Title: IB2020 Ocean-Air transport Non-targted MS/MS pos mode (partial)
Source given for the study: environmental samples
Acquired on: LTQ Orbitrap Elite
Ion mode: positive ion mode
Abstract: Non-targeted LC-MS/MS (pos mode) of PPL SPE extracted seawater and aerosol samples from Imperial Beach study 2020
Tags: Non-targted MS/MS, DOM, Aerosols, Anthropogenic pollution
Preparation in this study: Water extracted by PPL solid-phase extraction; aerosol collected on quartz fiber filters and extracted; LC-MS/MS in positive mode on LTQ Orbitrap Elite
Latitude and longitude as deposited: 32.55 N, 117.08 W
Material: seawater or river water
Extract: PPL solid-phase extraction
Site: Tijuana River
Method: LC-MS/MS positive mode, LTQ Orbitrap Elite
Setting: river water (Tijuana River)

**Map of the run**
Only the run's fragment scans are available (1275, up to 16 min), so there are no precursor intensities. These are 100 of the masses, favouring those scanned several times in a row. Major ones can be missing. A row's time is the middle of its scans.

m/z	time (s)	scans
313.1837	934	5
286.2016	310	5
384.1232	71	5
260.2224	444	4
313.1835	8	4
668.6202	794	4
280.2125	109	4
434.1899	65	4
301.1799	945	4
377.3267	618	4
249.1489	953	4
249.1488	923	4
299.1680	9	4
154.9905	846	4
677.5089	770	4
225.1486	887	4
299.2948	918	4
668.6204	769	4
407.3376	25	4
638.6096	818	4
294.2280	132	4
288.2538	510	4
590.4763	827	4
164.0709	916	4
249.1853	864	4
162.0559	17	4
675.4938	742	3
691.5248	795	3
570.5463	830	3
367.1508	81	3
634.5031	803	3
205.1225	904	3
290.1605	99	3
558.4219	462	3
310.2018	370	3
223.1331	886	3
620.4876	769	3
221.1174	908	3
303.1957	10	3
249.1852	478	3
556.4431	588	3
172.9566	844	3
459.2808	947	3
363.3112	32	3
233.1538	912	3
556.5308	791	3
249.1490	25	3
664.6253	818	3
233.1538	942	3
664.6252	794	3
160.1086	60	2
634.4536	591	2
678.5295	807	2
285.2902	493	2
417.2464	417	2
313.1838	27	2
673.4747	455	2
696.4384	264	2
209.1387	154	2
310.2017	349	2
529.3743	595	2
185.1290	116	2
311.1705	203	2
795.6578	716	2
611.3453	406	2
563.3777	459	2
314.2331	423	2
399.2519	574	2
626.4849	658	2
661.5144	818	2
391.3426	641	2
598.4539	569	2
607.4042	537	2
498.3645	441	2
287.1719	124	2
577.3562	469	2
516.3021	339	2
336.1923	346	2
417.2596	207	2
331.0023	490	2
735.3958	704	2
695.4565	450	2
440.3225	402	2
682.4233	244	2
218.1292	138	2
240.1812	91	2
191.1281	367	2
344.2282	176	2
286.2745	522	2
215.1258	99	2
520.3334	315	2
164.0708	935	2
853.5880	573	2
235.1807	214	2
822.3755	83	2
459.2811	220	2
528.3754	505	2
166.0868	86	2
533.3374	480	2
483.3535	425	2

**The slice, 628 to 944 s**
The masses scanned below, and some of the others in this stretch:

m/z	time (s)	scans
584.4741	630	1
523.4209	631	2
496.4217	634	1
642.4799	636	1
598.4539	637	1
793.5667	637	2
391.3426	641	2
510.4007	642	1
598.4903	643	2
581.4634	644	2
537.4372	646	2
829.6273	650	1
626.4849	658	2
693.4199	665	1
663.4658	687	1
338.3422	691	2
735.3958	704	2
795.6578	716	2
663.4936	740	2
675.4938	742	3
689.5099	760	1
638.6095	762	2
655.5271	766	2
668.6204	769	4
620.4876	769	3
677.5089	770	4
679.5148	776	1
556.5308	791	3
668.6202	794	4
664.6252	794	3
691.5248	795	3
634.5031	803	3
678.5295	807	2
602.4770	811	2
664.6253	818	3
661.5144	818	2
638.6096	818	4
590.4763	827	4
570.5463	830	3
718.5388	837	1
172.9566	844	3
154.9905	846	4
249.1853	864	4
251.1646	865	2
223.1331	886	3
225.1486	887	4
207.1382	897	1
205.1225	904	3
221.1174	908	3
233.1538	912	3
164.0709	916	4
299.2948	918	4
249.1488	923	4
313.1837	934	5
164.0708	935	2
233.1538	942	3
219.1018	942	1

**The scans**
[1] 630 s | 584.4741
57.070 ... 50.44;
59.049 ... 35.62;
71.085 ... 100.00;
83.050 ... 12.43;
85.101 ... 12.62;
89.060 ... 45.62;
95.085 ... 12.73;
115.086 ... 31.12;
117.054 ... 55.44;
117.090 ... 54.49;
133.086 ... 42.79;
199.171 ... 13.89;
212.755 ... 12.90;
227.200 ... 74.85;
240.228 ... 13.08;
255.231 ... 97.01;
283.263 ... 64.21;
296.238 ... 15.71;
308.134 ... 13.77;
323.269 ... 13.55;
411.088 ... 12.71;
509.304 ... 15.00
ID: Ion C30H66NO9+, likely [M+NH4]+ of C30H62O9; structure open. Estimated probability 0.97.
Candidates for C30H62O9 [M+NH4]+, with the chance of each:
  21% CCCCCCCCCCCCOCC(C)OCC(C)OCCOCCOCCOCCOCCOCCO
  9% CCCCCCCCCCCCCCOCCOCCOCCOCCOCCOCCOCCOCCO
  70% none of these

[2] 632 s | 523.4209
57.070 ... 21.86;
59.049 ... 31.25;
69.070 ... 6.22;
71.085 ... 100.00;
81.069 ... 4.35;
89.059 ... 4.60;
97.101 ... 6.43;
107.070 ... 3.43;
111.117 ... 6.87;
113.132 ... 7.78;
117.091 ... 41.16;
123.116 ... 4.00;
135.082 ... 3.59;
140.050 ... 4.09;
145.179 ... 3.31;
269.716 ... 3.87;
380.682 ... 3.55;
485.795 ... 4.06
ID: Ion C28H59O8+, likely [M+H]+ of C28H58O8; structure open. Estimated probability 0.72.

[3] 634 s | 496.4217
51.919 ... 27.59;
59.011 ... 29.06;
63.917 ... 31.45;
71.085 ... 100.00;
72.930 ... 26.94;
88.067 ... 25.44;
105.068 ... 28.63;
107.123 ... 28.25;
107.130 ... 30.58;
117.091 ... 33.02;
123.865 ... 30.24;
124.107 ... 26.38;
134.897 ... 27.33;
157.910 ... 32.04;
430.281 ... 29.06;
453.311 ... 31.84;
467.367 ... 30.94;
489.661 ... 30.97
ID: Fragments: 117.091 C6H13O2+, 71.085 C5H11+. Tentative composition C26H58NO7+.

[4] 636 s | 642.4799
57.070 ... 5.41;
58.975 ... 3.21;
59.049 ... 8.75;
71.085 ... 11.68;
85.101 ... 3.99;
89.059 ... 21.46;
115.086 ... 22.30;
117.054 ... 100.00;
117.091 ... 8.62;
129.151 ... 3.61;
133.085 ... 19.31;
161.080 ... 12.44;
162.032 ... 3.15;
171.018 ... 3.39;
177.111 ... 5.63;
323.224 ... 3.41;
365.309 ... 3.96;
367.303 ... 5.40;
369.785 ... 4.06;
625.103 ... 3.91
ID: Assigned ions: 117.054 C5H9O3+, 89.059 C4H9O2+. [M+NH4]+ of C32H64O11; a weak lead is CCCCCCCCCCCCCOCCOCCOCCOCCOCCOCCOCCOCCOCC(=O)OC or something close to it. Estimated probability 0.53. Likely class: Carboxylic acids and derivatives.

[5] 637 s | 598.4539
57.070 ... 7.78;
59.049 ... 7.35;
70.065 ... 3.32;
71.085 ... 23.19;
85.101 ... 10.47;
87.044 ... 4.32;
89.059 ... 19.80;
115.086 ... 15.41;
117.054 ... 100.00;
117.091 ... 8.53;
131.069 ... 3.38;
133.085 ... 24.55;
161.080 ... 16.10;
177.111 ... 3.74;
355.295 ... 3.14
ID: Fragments: 133.085 C6H13O3+, 117.054 C5H9O3+, 89.059 C4H9O2+, 71.085 C5H11+. Ion C30H64NO10+, likely [M+NH4]+ of C30H60O10; structure open. Estimated probability 0.98.

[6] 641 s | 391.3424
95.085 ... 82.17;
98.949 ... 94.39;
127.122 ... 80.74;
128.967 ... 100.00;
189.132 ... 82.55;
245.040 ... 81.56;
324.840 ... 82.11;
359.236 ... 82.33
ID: Tentative composition C22H47O5+. A better scan would help confirm this.

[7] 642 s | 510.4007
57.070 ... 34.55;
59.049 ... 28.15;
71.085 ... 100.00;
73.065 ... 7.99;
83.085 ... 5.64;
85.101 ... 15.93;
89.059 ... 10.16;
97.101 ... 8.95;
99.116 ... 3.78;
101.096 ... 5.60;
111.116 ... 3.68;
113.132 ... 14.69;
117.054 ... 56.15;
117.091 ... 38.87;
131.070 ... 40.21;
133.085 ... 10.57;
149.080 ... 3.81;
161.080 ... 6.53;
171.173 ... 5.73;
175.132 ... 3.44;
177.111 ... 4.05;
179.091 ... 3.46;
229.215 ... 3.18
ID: Assigned ions: 131.070 C6H11O3+, 117.054 C5H9O3+, 71.085 C5H11+. Ion C26H56NO8+, likely [M+NH4]+ of C26H52O8; structure open. Estimated probability 0.96.

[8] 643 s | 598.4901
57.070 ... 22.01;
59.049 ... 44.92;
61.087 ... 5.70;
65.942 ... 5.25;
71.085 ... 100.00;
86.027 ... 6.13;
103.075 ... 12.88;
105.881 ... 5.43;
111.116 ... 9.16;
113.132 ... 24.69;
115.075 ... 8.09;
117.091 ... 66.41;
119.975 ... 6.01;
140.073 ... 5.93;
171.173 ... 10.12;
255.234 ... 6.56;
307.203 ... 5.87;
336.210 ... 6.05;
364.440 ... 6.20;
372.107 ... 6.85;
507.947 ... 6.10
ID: Fragments: 117.091 C6H13O2+, 113.132 C8H17+, 71.085 C5H11+, 59.049 C3H7O+. Ion C31H68NO9+, likely [M+NH4]+ of C31H64O9; structure open. Estimated probability 0.88.

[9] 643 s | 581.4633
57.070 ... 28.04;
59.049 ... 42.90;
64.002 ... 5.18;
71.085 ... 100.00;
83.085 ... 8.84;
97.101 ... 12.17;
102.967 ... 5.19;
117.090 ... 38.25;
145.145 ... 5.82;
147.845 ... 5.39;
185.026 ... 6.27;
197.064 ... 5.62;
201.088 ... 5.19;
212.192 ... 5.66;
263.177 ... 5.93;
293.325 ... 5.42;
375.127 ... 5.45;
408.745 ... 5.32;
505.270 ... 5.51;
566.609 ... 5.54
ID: Elutes with scan 8, and together they fit one molecule, C31H64O9, as [M+NH4]+ there and [M+H]+ here. The ion is then C31H65O9+.
Candidates for C31H64O9 [M+H]+, with the chance of each:
  32% CCCCCCCCCCCCCCCOCCOCCOCCOCCOCCOCCOCCOCCO
  68% none of these

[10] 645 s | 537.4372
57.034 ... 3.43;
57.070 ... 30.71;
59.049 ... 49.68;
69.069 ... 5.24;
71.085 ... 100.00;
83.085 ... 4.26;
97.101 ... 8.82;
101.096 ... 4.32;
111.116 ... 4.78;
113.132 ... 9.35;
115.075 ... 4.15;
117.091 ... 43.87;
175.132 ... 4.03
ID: Tentative composition C29H61O8+. Estimated probability 0.89.

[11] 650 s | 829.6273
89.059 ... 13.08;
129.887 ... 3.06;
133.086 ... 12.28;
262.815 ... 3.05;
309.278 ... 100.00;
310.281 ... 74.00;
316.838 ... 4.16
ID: Tentative composition C43H89O14+. Another ion of the same compound would help confirm this. Estimated probability 0.64.

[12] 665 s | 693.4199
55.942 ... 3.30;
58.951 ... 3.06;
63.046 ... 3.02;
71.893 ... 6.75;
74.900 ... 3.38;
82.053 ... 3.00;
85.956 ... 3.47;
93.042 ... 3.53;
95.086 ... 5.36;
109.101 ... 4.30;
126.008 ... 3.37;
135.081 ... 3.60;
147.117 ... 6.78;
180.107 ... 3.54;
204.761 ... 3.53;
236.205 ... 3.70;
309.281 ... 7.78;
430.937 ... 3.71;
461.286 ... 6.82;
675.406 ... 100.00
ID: Fragment formulas: 675.406 C36H60NaO10+, 461.286 C25H42NaO6+, 147.117 C11H15+, 95.086 C7H11+. Tentative composition C36H62NaO11+. Estimated probability 0.85.

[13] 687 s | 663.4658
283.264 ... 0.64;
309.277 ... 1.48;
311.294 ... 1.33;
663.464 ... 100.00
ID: Ion formula C33H68NaO11+; adduct and structure open. Estimated probability 0.92. Likely class: Organooxygen compounds. Another ion of the same compound would help confirm this.

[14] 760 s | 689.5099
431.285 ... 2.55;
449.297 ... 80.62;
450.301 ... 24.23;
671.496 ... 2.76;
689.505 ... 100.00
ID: Ion C38H70N2NaO7+, likely [M+Na]+ of C38H70N2O7; structure open. Estimated probability 0.97.

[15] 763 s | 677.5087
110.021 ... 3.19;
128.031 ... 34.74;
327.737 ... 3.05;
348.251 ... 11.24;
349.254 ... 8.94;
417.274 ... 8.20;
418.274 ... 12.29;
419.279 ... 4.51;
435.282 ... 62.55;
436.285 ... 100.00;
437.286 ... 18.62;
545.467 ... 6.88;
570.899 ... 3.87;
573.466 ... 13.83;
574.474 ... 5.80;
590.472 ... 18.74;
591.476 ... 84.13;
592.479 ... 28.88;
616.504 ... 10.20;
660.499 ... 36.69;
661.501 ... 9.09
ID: Ion C37H70N2NaO7+, likely [M+Na]+ of C37H70N2O7; structure open.

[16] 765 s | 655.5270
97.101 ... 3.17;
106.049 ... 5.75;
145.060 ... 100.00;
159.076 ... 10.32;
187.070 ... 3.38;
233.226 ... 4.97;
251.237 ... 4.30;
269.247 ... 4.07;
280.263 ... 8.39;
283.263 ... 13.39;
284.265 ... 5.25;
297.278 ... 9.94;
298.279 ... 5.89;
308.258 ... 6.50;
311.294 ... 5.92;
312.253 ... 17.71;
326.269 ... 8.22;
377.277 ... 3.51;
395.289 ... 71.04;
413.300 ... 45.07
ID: Elutes with scan 15, and together they fit one molecule, C37H70N2O7, as [M+Na]+ there and [M+H]+ here. [M+H]+ of C37H70N2O7; a weak lead is CC(C)CCCCCCCCCCCC(=O)OC(CCCCCCCCCCCC(C)C)CC(=O)NCC(=O)NC(CO)C(=O)O or something close to it. Estimated probability 0.52. Likely class: Carboxylic acids and derivatives.
Candidates for C37H70N2O7 [M+H]+, with the chance of each:
  29% CC(C)CCCCCCCCCCCC(=O)OC(CCCCCCCCCCCC(C)C)CC(=O)NCC(=O)NC(CO)C(=O)O
  6% NAGlySer 15:0/17:0, CCCCCCCCCCCCCCC(=O)OC(CCCCCCCC)CCCCCCCC(=O)NCC(=O)NC(CO)C(=O)O
  65% none of these

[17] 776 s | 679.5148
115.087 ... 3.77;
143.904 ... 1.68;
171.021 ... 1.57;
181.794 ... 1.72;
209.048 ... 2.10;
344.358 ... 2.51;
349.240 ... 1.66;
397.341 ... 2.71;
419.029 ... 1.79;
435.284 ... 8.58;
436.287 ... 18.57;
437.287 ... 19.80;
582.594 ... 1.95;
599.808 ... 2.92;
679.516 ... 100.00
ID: Tentative composition C37H70N2NaO7+. The selected precursor is its M+2 isotope peak.

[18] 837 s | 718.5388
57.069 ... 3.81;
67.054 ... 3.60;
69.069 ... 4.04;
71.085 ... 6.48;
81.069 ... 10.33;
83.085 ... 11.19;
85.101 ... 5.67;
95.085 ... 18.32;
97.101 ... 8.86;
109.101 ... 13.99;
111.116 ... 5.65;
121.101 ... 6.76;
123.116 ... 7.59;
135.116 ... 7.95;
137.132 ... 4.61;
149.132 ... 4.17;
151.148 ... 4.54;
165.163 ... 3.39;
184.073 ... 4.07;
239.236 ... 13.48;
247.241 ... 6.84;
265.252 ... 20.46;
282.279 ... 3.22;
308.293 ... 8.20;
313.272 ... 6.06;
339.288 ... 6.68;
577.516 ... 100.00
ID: Fragments: 577.516 C37H69O4+, 265.252 C18H33O+, 239.236 C16H31O+, 109.101 C8H13+, 95.085 C7H11+, 83.085 C6H11+. Level 3: PE 34:1 | C39H76NO8P | [M+H]+.

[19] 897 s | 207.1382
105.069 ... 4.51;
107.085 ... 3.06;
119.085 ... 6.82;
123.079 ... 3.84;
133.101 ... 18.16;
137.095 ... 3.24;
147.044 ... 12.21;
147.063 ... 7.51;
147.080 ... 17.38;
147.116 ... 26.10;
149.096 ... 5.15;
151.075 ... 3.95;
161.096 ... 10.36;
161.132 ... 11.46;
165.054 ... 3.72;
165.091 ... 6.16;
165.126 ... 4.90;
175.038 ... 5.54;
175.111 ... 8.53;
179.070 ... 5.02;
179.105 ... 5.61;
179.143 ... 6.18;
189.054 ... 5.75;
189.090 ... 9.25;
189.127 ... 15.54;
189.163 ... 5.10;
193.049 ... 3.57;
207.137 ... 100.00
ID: Assigned product ions: 189.127 C13H17O+, 147.116 C11H15+, 147.080 C10H11O+, 133.101 C10H13+. Ion formula C13H19O2+; adduct and structure open. Estimated probability 1.00.

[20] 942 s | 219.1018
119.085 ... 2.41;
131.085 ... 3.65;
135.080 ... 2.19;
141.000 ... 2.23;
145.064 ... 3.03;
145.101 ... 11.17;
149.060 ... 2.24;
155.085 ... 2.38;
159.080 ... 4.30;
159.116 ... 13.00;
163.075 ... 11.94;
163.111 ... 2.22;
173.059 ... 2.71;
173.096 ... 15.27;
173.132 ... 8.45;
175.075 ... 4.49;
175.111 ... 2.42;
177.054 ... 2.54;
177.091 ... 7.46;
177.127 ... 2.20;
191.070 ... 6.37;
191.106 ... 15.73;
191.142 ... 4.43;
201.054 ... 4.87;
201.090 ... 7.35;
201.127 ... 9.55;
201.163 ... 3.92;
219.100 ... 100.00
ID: Ion formula C13H15O3+; adduct and structure open. Estimated probability 1.00.

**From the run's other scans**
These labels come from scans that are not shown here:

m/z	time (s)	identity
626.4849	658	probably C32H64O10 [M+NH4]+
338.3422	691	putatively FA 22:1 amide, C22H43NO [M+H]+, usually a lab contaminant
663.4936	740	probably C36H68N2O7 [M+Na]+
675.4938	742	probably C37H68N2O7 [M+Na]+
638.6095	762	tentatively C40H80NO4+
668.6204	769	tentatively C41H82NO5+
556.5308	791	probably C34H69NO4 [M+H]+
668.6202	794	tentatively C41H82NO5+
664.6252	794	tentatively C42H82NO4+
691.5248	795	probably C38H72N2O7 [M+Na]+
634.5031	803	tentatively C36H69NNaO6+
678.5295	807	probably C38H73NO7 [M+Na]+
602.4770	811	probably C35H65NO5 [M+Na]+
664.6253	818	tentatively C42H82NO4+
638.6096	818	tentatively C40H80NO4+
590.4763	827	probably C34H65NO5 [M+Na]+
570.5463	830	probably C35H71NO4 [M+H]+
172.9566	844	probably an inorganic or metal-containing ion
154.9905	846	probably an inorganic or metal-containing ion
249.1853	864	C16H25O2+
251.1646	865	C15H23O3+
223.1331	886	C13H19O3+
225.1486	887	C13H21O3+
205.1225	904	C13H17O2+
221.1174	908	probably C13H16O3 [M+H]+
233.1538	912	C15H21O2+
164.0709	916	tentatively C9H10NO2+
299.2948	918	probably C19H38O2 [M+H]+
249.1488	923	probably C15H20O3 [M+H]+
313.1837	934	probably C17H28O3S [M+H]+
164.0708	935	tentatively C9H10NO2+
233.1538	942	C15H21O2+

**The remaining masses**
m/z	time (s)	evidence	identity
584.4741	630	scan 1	probably C30H62O9 [M+NH4]+
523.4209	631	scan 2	probably C28H58O8 [M+H]+
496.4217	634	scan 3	tentatively C26H58NO7+
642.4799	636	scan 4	tentatively CCCCCCCCCCCCCOCCOCCOCCOCCOCCOCCOCCOCCOCC(=O)OC or an isomer, C32H64O11 [M+NH4]+, usually a lab contaminant
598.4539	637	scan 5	probably C30H60O10 [M+NH4]+
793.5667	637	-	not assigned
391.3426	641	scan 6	tentatively C22H47O5+
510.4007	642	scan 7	probably C26H52O8 [M+NH4]+
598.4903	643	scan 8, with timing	probably [M+NH4]+ of the molecule that gives 581.4634 (C31H64O9)
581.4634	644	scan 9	probably C31H64O9 [M+H]+
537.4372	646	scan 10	tentatively C29H61O8+
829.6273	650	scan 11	tentatively C43H89O14+
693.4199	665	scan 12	tentatively C36H62NaO11+
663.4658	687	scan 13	probably C33H68NaO11+
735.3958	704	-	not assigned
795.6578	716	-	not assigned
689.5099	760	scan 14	probably C38H70N2O7 [M+Na]+
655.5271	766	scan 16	tentatively CC(C)CCCCCCCCCCCC(=O)OC(CCCCCCCCCCCC(C)C)CC(=O)NCC(=O)NC(CO)C(=O)O or an isomer, C37H70N2O7 [M+H]+
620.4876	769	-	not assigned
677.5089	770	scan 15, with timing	probably [M+Na]+ of the molecule that gives 655.5271 (C37H70N2O7)
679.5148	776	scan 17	perhaps an isotope peak of C37H70N2NaO7+
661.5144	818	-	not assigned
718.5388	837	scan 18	PE 34:1, C39H76NO8P [M+H]+
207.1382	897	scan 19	C13H19O2+
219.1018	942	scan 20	C13H15O3+

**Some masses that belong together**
- At 644 s, 2 masses probably come from one molecule, C31H64O9: 581.4634 [M+H]+ and 598.4903 [M+NH4]+.
- At 766 s, 2 masses probably come from one molecule, tentatively CC(C)CCCCCCCCCCCC(=O)OC(CCCCCCCCCCCC(C)C)CC(=O)NCC(=O)NC(CO)C(=O)O or an isomer (C37H70N2O7): 655.5271 [M+H]+ and 677.5089 [M+Na]+.